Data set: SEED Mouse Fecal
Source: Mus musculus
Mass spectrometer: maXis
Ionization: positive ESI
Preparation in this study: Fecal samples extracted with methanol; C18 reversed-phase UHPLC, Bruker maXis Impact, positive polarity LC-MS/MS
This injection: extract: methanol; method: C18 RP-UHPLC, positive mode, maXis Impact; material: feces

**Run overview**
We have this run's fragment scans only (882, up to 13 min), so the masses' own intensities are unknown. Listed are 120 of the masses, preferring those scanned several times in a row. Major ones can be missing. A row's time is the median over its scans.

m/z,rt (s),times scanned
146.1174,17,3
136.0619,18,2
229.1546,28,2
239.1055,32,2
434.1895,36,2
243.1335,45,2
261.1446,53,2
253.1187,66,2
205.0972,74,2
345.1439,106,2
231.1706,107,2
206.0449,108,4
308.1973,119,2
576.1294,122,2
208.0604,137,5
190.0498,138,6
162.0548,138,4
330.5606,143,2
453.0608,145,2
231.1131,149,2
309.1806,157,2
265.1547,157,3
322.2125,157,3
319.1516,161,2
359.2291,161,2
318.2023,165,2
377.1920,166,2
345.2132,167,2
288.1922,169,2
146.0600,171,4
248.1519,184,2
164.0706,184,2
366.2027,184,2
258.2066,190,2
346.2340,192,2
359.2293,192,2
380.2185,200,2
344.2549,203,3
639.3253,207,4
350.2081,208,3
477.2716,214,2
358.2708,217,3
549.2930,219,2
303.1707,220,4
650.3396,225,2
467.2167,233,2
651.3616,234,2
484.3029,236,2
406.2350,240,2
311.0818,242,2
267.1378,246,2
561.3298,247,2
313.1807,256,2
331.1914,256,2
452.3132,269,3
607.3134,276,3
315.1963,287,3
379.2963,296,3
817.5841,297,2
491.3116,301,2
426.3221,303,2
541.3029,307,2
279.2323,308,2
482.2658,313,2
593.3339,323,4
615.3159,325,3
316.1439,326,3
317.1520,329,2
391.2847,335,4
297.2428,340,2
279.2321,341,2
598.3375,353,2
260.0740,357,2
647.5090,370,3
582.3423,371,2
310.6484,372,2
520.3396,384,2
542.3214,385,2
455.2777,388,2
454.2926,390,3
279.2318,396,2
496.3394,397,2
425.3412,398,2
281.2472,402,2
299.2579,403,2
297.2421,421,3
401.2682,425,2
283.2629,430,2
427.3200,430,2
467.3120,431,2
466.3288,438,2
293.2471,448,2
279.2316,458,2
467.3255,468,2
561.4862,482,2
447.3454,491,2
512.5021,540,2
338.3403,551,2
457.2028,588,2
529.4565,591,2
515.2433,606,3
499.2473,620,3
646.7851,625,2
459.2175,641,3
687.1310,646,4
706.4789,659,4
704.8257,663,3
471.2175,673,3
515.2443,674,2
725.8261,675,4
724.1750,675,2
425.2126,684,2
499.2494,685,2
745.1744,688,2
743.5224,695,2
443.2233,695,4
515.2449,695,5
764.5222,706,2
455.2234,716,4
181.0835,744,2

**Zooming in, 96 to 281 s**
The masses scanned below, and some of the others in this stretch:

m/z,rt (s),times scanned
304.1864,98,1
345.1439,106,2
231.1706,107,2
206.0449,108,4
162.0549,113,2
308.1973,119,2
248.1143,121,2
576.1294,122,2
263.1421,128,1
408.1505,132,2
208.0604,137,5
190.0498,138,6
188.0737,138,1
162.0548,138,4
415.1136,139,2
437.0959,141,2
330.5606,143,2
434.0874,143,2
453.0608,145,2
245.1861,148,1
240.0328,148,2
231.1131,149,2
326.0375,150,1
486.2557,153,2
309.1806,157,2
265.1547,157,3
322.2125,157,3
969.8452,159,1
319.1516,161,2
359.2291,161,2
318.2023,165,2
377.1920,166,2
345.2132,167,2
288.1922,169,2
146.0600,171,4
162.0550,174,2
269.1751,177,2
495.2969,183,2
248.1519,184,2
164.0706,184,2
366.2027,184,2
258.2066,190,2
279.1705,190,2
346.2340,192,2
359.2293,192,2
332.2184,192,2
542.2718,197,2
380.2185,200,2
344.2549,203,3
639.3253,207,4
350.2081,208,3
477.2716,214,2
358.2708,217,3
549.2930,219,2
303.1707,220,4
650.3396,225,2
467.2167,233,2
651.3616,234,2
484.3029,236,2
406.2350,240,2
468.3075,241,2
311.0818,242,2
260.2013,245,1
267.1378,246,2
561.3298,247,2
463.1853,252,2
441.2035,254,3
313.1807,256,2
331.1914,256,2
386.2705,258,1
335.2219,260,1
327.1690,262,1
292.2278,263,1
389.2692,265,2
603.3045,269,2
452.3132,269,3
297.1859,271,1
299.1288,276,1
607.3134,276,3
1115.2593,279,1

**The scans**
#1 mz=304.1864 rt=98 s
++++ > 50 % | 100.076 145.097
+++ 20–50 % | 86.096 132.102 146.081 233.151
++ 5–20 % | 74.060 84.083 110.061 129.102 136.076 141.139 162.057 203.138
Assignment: Ion C13H26N3O5+, likely [M+H]+ of C13H25N3O5; structure open. A better scan would help confirm this. Estimated probability 0.78.
Peak assignments: m/z 233.151 C13H19N3O+• | m/z 203.138 C9H19N2O3+ | m/z 146.081 C6H12NO3+ | m/z 145.097 C6H13N2O2+ | m/z 141.139 C8H17N2+ | m/z 136.076 C8H10NO+ | m/z 132.102 C6H14NO2+ | m/z 129.102 C6H13N2O+ | m/z 100.076 C5H10NO+ | m/z 86.096 C5H12N+ | m/z 74.060 C3H8NO+

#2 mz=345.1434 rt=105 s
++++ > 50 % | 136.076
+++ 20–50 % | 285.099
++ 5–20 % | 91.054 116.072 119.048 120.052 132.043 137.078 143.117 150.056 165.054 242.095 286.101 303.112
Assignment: [M+H]+ of C18H20N2O5; probably Tyr-Tyr, NC(Cc1ccc(O)cc1)C(=O)NC(Cc1ccc(O)cc1)C(=O)O or a near isomer. Estimated probability 0.70. Class: Carboxylic acids and derivatives.
Peak assignments: m/z 285.099 C16H15NO4+• | m/z 165.054 C9H9O3+ | m/z 150.056 C8H8NO2+ | m/z 136.076 C8H10NO+ | m/z 119.048 C8H7O+ | m/z 91.054 C7H7+

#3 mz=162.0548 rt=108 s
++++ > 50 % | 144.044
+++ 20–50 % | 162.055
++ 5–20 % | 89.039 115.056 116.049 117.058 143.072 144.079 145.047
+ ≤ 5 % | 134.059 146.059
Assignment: Ion C9H8NO2+, likely [M+H]+ of C9H7NO2; structure open. A better scan would help confirm this. Estimated probability 0.92.
Peak assignments: m/z 162.055 precursor | m/z 144.044 C9H6NO+ (H2O lost) | m/z 116.049 C8H6N+ (CH2O2 lost) | m/z 89.039 C7H5+ (C2H3NO2 lost)
Possible structures for C9H7NO2 [M+H]+ (probability): 2,8-Quinolinediol, O=c1ccc2cccc(O)c2[nH]1, p=7% | quinoline-2,6-diol, Oc1ccc2nc(O)ccc2c1, p=7% | 2,4-Quinolinediol, Oc1cc(O)c2ccccc2n1, p=5% | 1,5-isoquinolinediol, O=c1[nH]ccc2c(O)cccc12, p=5% | 7-hydroxy-1H-quinolin-2-one, O=c1ccc2ccc(O)cc2[nH]1, p=3% | none of these, p=73%

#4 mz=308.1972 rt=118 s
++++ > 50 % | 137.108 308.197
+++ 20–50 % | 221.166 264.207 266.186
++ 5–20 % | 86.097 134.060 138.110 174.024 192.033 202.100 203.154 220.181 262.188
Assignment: Ion C16H26N3O3+, likely [M+H]+ of C16H25N3O3; structure open. Estimated probability 0.76. Class: Carboxylic acids and derivatives. A better scan would help confirm this.
Peak assignments: m/z 308.197 precursor | m/z 266.186 C14H24N3O2+ (C2H2O lost) | m/z 264.207 C15H26N3O+ (CO2 lost) | m/z 220.181 C13H22N3+ (C3H4O3 lost) | m/z 203.154 C13H19N2+ | m/z 137.108 C8H13N2+ | m/z 134.060 C8H8NO+ | m/z 86.097 C5H12N+

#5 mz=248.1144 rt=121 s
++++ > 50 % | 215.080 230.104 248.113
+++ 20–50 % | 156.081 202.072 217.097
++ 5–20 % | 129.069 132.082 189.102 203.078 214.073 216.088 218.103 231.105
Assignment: Ion C11H14N5O2+, likely [M+H]+ of C11H13N5O2; structure open. Estimated probability 0.84.
Peak assignments: m/z 248.113 precursor | m/z 230.104 C11H12N5O+ (H2O lost) | m/z 217.097 C10H11N5O+• | m/z 216.088 C10H10N5O+ (CH4O lost) | m/z 215.080 C10H9N5O+• | m/z 214.073 C10H8N5O+ | m/z 202.072 C9H8N5O+ (C2H6O lost) | m/z 132.082 C9H10N+
Possible structures for C11H13N5O2 [M+H]+ (probability): CC(CO)c1cn2c3nc[nH]c3c(=O)n(C)c2n1 (in silico), p=14% | none of these, p=86%

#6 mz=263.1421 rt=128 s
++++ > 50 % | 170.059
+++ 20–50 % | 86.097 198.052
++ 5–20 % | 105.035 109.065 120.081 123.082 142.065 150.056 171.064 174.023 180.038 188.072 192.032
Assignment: Best ion formula, uncertain: C11H23N2O3S+. This spectrum alone may not be enough to confirm it. Much of the strong signal is not assigned to this ion.

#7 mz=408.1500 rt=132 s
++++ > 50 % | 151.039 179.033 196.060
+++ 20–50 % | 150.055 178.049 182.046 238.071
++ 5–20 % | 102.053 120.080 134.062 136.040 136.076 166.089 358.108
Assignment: Ion C16H26NO11+, likely [M+H]+ of C16H25NO11; structure open. Estimated probability 0.83.
Peak assignments: m/z 196.060 C9H10NO4+ | m/z 179.033 C9H7O4+ | m/z 151.039 C8H7O3+ | m/z 150.055 C8H8NO2+ | m/z 136.076 C8H10NO+ | m/z 120.080 C8H10N+
Possible structures for C16H25NO11 [M+H]+ (probability): COC1(C(=O)O)CC(O)C(NC(C)=O)C(C(OC(C)=O)C(O)COC(C)=O)O1 (in silico), p=7% | COC1(C(=O)O)CC(OC(C)=O)C(NC(C)=O)C(C(O)C(O)COC(C)=O)O1, p=3% | none of these, p=90%

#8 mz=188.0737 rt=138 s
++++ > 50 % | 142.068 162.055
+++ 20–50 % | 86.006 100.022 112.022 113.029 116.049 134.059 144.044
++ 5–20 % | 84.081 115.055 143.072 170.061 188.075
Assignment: Ion C8H14NO2S+, likely [M+H]+ of C8H13NO2S; structure open. Estimated probability 0.85. Class: Carboxylic acids and derivatives.
Peak assignments: m/z 188.075 precursor | m/z 142.068 C7H12NS+ (CH2O2 lost) | m/z 116.049 C8H6N+ | m/z 112.022 C5H6NS+ (C3H8O2 lost) | m/z 100.022 C4H6NS+ (C4H8O2 lost) | m/z 86.006 C3H4NS+ | m/z 84.081 C5H10N+
Possible structures for C8H13NO2S [M+H]+ (probability): 2-butan-2-yl-4,5-dihydro-1,3-thiazole-4-carboxylic acid, CCC(C)C1=NC(C(=O)O)CS1, p=45% | CCCCC1=NC(C(=O)O)CS1 (in silico), p=5% | CCC1(C)C=NC(C(=O)O)CS1 (in silico), p=3% | none of these, p=47%

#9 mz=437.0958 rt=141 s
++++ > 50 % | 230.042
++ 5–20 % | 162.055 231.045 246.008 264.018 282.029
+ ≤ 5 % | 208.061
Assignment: Best ion formula, uncertain: C20H18N2NaO8+. Estimated probability 0.87.
Peak assignments: m/z 230.042 C10H9NNaO4+ | m/z 208.061 C10H10NO4+ | m/z 162.055 C9H8NO2+

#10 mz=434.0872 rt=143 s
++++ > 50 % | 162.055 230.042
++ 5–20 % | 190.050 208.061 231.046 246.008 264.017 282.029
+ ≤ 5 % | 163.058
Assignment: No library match. Tentative formulas, best first: C15H20N3O10S+, score 0.38.

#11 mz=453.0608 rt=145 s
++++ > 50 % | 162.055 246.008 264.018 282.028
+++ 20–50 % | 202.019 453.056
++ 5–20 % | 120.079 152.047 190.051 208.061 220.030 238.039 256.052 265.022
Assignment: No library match. No formula scored well.

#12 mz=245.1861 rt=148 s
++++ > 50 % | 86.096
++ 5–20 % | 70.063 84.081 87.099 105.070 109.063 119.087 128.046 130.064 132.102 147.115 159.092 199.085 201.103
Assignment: Ion C12H25N2O3+, likely [M+H]+ of C12H24N2O3; structure open. Estimated probability 0.85. Class: Carboxylic acids and derivatives.
Peak assignments: m/z 132.102 C6H14NO2+ | m/z 105.070 C8H9+ | m/z 86.096 C5H12N+ | m/z 84.081 C5H10N+

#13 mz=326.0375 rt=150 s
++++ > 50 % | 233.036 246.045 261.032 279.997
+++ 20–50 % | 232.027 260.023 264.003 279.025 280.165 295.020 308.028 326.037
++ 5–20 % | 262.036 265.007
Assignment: Likely Urothion, CSc1c(C(O)CO)sc2nc3nc(N)[nH]c(=O)c3nc12 (C11H11N5O3S2, [M+H]+). Estimated probability 0.76.
Peak assignments: m/z 326.037 precursor | m/z 308.028 C11H10N5O2S2+ (H2O lost) | m/z 295.020 C10H9N5O2S2+• | m/z 279.997 C9H6N5O2S2+ (C2H6O lost) | m/z 279.025 C10H9N5OS2+• | m/z 265.007 C9H7N5OS2+• | m/z 261.032 C10H7N5O2S+• | m/z 260.023 C10H6N5O2S+ | m/z 246.045 C10H8N5OS+ (CH4O2S lost) | m/z 233.036 C9H7N5OS+• | m/z 232.027 C9H6N5OS+ (C2H6O2S lost)
Possible structures for C11H11N5O3S2 [M+H]+ (probability): Urothion, CSc1c(C(O)CO)sc2nc3nc(N)[nH]c(=O)c3nc12, p=76% | none of these, p=24%

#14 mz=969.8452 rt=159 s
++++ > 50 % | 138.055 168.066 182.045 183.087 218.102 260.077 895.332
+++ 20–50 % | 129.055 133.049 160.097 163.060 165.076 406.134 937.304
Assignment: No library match. No formula scored well. Small ions: 168.066 C8H10NO3+, 160.097 C7H14NO3+.

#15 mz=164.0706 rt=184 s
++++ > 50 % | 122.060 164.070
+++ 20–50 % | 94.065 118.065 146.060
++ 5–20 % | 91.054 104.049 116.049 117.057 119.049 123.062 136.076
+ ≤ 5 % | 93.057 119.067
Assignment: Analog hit: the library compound | O=C1CCc2ccc(O)cc2O1 | [M+H]+ | delta -0.9840 | +HN -O. Ion C9H10NO2+, neutral C9H9NO2. The scaffold is a hypothesis.
Peak assignments: m/z 164.070 precursor | m/z 146.060 C9H8NO+ (H2O lost) | m/z 136.076 C8H10NO+ (CO lost) | m/z 122.060 C7H8NO+ (C2H2O lost) | m/z 119.049 C8H7O+ (CH3NO lost) | m/z 118.065 C8H8N+ (CH2O2 lost) | m/z 117.057 C8H7N+• | m/z 94.065 C6H8N+ (C3H2O2 lost)

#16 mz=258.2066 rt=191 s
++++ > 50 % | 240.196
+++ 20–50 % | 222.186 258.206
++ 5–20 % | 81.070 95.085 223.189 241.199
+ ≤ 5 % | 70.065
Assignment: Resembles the [M+H]+ spectrum of swainsonine (OC1CN2CCCC(O)C2C1O, m/z 174.1125); the precursor differs by +C6H12. So [M+H]+ of C14H27NO3. The link is tentative.
Peak assignments: m/z 258.206 precursor | m/z 240.196 C14H26NO2+ (H2O lost) | m/z 222.186 C14H24NO+ (2 H2O lost) | m/z 81.070 C6H9+ | m/z 70.065 C4H8N+

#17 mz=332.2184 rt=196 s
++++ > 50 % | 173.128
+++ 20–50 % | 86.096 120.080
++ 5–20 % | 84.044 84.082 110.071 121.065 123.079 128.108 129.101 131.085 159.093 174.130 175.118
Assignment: Ion C15H30N3O5+, likely [M+H]+ of C15H29N3O5; structure open. Estimated probability 0.90. Class: Carboxylic acids and derivatives.
Peak assignments: m/z 173.128 C8H17N2O2+ | m/z 131.085 C10H11+ | m/z 129.101 C6H13N2O+ | m/z 128.108 C7H14NO+ | m/z 121.065 C8H9O+ | m/z 120.080 C8H10N+ | m/z 110.071 C5H8N3+ | m/z 86.096 C5H12N+ | m/z 84.082 C5H10N+ | m/z 84.044 C4H6NO+
Possible structures for C15H29N3O5 [M+H]+ (probability): Ser-Leu-Leu, CC(C)CC(NC(=O)C(CC(C)C)NC(=O)C(N)CO)C(=O)O, p=8% | Ser-Leu-Ile, CCC(C)C(NC(=O)C(CC(C)C)NC(=O)C(N)CO)C(=O)O, p=5% | Ser-Ile-Ile, CCC(C)C(NC(=O)C(NC(=O)C(N)CO)C(C)CC)C(=O)O, p=5% | Ser-Ile-Leu, CCC(C)C(NC(=O)C(N)CO)C(=O)NC(CC(C)C)C(=O)O, p=4% | none of these, p=78%

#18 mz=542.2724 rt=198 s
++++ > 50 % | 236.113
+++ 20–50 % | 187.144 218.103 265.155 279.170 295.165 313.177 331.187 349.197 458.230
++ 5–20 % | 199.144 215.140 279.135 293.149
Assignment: Ion C25H40N3O10+, likely [M+H]+ of C25H39N3O10; structure open. Estimated probability 0.91. Class: Carboxylic acids and derivatives.
Peak assignments: m/z 458.230 C24H32N3O6+ | m/z 349.197 C15H29N2O7+ | m/z 331.187 C15H27N2O6+ | m/z 313.177 C15H25N2O5+ | m/z 295.165 C15H23N2O4+ | m/z 293.149 C15H21N2O4+ | m/z 279.170 C15H23N2O3+ | m/z 279.135 C14H19N2O4+ | m/z 265.155 C14H21N2O3+ | m/z 236.113 C9H18NO6+ | m/z 218.103 C9H16NO5+ | m/z 215.140 C10H19N2O3+ | m/z 199.144 C10H19N2O2+ | m/z 187.144 C9H19N2O2+
Possible structures for C25H39N3O10 [M+H]+ (probability): CC(C)CC(NC(=O)C(NCC(=O)C(O)C(O)C(O)CO)C(C)O)C(=O)NC(Cc1ccccc1)C(=O)O (in silico), p=15% | CCC(C)C(NC(=O)C(NCC(=O)C(O)C(O)C(O)CO)C(C)O)C(=O)NC(Cc1ccccc1)C(=O)O (in silico), p=3% | none of these, p=82%

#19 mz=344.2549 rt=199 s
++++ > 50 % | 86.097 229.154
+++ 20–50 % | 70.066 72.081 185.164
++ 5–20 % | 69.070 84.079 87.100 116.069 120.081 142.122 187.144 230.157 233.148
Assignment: Ion C17H34N3O4+, likely [M+H]+ of C17H33N3O4; structure open. Estimated probability 0.95.
Peak assignments: m/z 233.148 C10H21N2O4+ | m/z 229.154 C11H21N2O3+ | m/z 187.144 C9H19N2O2+ | m/z 185.164 C10H21N2O+ | m/z 142.122 C8H16NO+ | m/z 120.081 C8H10N+ | m/z 86.097 C5H12N+ | m/z 72.081 C4H10N+ | m/z 70.066 C4H8N+ | m/z 69.070 C5H9+

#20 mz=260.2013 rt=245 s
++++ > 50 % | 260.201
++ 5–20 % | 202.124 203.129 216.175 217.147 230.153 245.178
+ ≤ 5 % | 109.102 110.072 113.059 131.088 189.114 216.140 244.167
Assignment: Best ion formula, uncertain: C17H26NO+. Estimated probability 0.83.
Peak assignments: m/z 260.201 precursor | m/z 245.178 C16H23NO+• | m/z 230.153 C15H20NO+ (C2H6 lost) | m/z 217.147 C14H19NO+• | m/z 216.175 C15H22N+ (C2H4O lost) | m/z 189.114 C12H15NO+• | m/z 109.102 C8H13+

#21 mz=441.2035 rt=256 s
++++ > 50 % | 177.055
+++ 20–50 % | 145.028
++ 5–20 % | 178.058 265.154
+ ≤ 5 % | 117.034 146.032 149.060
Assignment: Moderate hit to Diferuloyl putrescine, COc1cc(C=CC(=O)NCCCCNC(=O)C=Cc2ccc(O)c(OC)c2)ccc1O; C24H28N2O6 as [M+H]+. The formula is firmer than the structure. Compound class: Benzenoids > Phenols.
Peak assignments: m/z 265.154 C14H21N2O3+ | m/z 177.055 C10H9O3+ | m/z 149.060 C9H9O2+ | m/z 145.028 C9H5O2+ | m/z 117.034 C8H5O+

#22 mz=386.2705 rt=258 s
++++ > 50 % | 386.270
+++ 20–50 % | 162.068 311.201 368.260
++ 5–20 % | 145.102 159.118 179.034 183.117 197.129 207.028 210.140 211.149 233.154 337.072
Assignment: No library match. No formula scored well. Neutral losses: H2O to 368.260.

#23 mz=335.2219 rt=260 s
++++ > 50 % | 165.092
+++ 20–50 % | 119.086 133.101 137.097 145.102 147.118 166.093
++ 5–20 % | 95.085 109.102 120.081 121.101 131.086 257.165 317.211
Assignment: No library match. No formula scored well. Neutral losses: H2O to 317.211. Small ions: 165.092 C10H13O2+, 145.102 C11H13+, 137.097 C9H13O+, 133.101 C10H13+, 131.086 C10H11+, 121.101 C9H13+, 120.081 C8H10N+, 119.086 C9H11+, 109.102 C8H13+, 95.085 C7H11+.

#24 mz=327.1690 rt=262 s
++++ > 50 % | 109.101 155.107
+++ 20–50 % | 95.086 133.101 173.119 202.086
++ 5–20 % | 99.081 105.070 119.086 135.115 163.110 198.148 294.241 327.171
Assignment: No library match. Tentative formulas, best first: C19H23N2O3+, score 0.13. Small ions: 155.107 C9H15O2+, 133.101 C10H13+, 119.086 C9H11+, 109.101 C8H13+, 105.070 C8H9+, 99.081 C6H11O+, 95.086 C7H11+.

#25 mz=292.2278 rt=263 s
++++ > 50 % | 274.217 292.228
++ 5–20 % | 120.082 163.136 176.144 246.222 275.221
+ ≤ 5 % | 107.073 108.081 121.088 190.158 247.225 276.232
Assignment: Ion C18H30NO2+, likely [M+H]+ of C18H29NO2; structure open. Estimated probability 0.98.
Peak assignments: m/z 292.228 precursor | m/z 274.217 C18H28NO+ (H2O lost) | m/z 246.222 C17H28N+ (CH2O2 lost) | m/z 190.158 C13H20N+ | m/z 163.136 C11H17N+•

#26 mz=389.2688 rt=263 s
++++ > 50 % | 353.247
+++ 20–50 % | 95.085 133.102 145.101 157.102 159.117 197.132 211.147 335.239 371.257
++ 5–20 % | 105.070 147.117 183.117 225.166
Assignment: The ion is C24H37O4+. Estimated probability 1.00. Class: Steroids and steroid derivatives.
Peak assignments: m/z 371.257 C24H35O3+ (H2O lost) | m/z 353.247 C24H33O2+ (2 H2O lost) | m/z 211.147 C16H19+ | m/z 197.132 C15H17+ | m/z 183.117 C14H15+ | m/z 159.117 C12H15+ | m/z 147.117 C11H15+ | m/z 145.101 C11H13+ | m/z 133.102 C10H13+ | m/z 105.070 C8H9+ | m/z 95.085 C7H11+

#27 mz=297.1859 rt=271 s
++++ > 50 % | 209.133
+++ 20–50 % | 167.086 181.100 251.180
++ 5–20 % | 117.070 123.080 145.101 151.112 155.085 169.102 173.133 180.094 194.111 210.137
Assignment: The ion is C20H25O2+. Estimated probability 1.00.
Peak assignments: m/z 251.180 C19H23+ (CH2O2 lost) | m/z 209.133 C16H17+ (C4H8O2 lost) | m/z 181.100 C14H13+ | m/z 180.094 C14H12+• | m/z 173.133 C13H17+ | m/z 167.086 C13H11+ | m/z 155.085 C12H11+ | m/z 151.112 C10H15O+ | m/z 145.101 C11H13+ | m/z 123.080 C8H11O+ | m/z 117.070 C9H9+
Possible structures for C20H24O2 [M+H]+ (probability): CC(C)c1ccc2c(c1)CCC1C3=C(CCC21C)C(=O)OC3, p=39% | none of these, p=61%

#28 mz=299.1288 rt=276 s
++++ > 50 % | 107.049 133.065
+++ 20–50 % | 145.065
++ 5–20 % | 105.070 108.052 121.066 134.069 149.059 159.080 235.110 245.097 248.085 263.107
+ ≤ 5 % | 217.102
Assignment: Level 2: Enterolactone | C18H18O4 | [M+H]+ | c1cc(O)cc(CC2C(=O)OCC2Cc2cccc(O)c2)c1. Compound class: Furanoid lignans.
Peak assignments: m/z 245.097 C18H13O+ (3 H2O lost) | m/z 159.080 C11H11O+ | m/z 149.059 C9H9O2+ | m/z 145.065 C10H9O+ | m/z 133.065 C9H9O+ | m/z 107.049 C7H7O+ from *Cc1cccc(O)c1 | m/z 105.070 C8H9+

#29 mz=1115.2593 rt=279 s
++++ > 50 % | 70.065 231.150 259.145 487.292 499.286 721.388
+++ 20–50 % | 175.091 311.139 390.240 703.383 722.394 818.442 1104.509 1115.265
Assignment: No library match. No formula scored well. Small ions: 70.065 C4H8N+. Possible markers: 70.065 (proline immonium).

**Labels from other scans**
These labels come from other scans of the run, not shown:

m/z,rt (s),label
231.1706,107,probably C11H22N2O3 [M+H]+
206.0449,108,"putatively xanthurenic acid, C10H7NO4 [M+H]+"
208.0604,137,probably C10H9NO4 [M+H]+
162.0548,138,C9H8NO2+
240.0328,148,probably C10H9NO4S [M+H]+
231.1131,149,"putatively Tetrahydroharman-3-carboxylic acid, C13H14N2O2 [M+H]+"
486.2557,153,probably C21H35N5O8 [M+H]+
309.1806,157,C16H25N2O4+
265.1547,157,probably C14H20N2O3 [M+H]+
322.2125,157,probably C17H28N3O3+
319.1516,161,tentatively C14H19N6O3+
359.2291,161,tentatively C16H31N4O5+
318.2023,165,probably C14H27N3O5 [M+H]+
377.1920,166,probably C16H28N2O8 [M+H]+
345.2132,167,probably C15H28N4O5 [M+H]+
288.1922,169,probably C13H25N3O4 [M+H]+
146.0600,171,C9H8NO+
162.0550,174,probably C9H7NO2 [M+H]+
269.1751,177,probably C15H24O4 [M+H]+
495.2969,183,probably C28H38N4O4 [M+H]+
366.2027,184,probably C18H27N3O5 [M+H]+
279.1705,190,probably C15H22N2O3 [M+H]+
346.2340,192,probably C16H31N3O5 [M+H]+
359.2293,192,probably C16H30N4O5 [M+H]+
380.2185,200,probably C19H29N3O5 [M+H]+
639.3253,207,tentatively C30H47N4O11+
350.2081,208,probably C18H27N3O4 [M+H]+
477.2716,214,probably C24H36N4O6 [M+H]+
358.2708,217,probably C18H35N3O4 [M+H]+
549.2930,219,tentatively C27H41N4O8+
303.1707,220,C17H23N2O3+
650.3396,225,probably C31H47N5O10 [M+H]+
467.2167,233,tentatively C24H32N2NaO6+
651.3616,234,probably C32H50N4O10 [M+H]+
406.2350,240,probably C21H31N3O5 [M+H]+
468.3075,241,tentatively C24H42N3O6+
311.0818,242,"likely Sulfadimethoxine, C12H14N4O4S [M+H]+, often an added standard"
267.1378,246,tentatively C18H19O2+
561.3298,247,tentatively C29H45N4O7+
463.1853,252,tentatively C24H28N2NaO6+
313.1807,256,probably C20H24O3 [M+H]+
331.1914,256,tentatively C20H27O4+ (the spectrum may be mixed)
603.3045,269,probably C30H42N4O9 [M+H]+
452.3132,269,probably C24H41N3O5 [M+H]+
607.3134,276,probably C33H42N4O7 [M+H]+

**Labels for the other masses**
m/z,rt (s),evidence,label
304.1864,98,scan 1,probably C13H25N3O5 [M+H]+
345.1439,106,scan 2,"likely Tyr-Tyr or an isomer, C18H20N2O5 [M+H]+"
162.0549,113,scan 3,probably C9H7NO2 [M+H]+
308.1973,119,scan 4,probably C16H25N3O3 [M+H]+
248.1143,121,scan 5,probably C11H13N5O2 [M+H]+
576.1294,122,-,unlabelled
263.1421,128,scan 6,tentatively C11H23N2O3S+ (the spectrum may be mixed)
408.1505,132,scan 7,probably C16H25NO11 [M+H]+
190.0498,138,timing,probably [M+H-H2O]+ of the molecule that gives 208.0604 (C10H9NO4)
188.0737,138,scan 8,probably C8H13NO2S [M+H]+
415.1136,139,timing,probably [2M+H]+ of the molecule that gives 208.0604 (C10H9NO4)
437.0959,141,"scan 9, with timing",probably [2M+Na]+ of the molecule that gives 208.0604 (C10H9NO4)
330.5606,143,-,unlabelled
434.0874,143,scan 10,unlabelled
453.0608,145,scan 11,unlabelled
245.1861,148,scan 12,probably C12H24N2O3 [M+H]+
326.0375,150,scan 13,"likely Urothion, C11H11N5O3S2 [M+H]+"
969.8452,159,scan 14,unlabelled
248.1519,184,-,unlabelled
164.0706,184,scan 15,probably C9H9NO2 [M+H]+
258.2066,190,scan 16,probably C14H27NO3 [M+H]+
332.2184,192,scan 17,probably C15H29N3O5 [M+H]+
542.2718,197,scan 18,probably C25H39N3O10 [M+H]+
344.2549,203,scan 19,probably C17H33N3O4 [M+H]+
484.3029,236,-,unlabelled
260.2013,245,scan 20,tentatively C17H26NO+
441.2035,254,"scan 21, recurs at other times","tentatively Diferuloyl putrescine or an isomer, C24H28N2O6 [M+H]+ (perhaps background, or a peak's tail)"
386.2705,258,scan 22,unlabelled
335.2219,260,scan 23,unlabelled
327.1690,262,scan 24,unlabelled
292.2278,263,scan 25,probably C18H29NO2 [M+H]+
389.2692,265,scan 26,C24H37O4+
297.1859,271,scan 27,C20H25O2+
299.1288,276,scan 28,"putatively Enterolactone, C18H18O4 [M+H]+"
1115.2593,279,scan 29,unlabelled

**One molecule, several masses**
- At 137 s, 4 masses probably come from one molecule, C10H9NO4: 208.0604 [M+H]+, 190.0498 [M+H-H2O]+, 415.1136 [2M+H]+ and 437.0959 [2M+Na]+.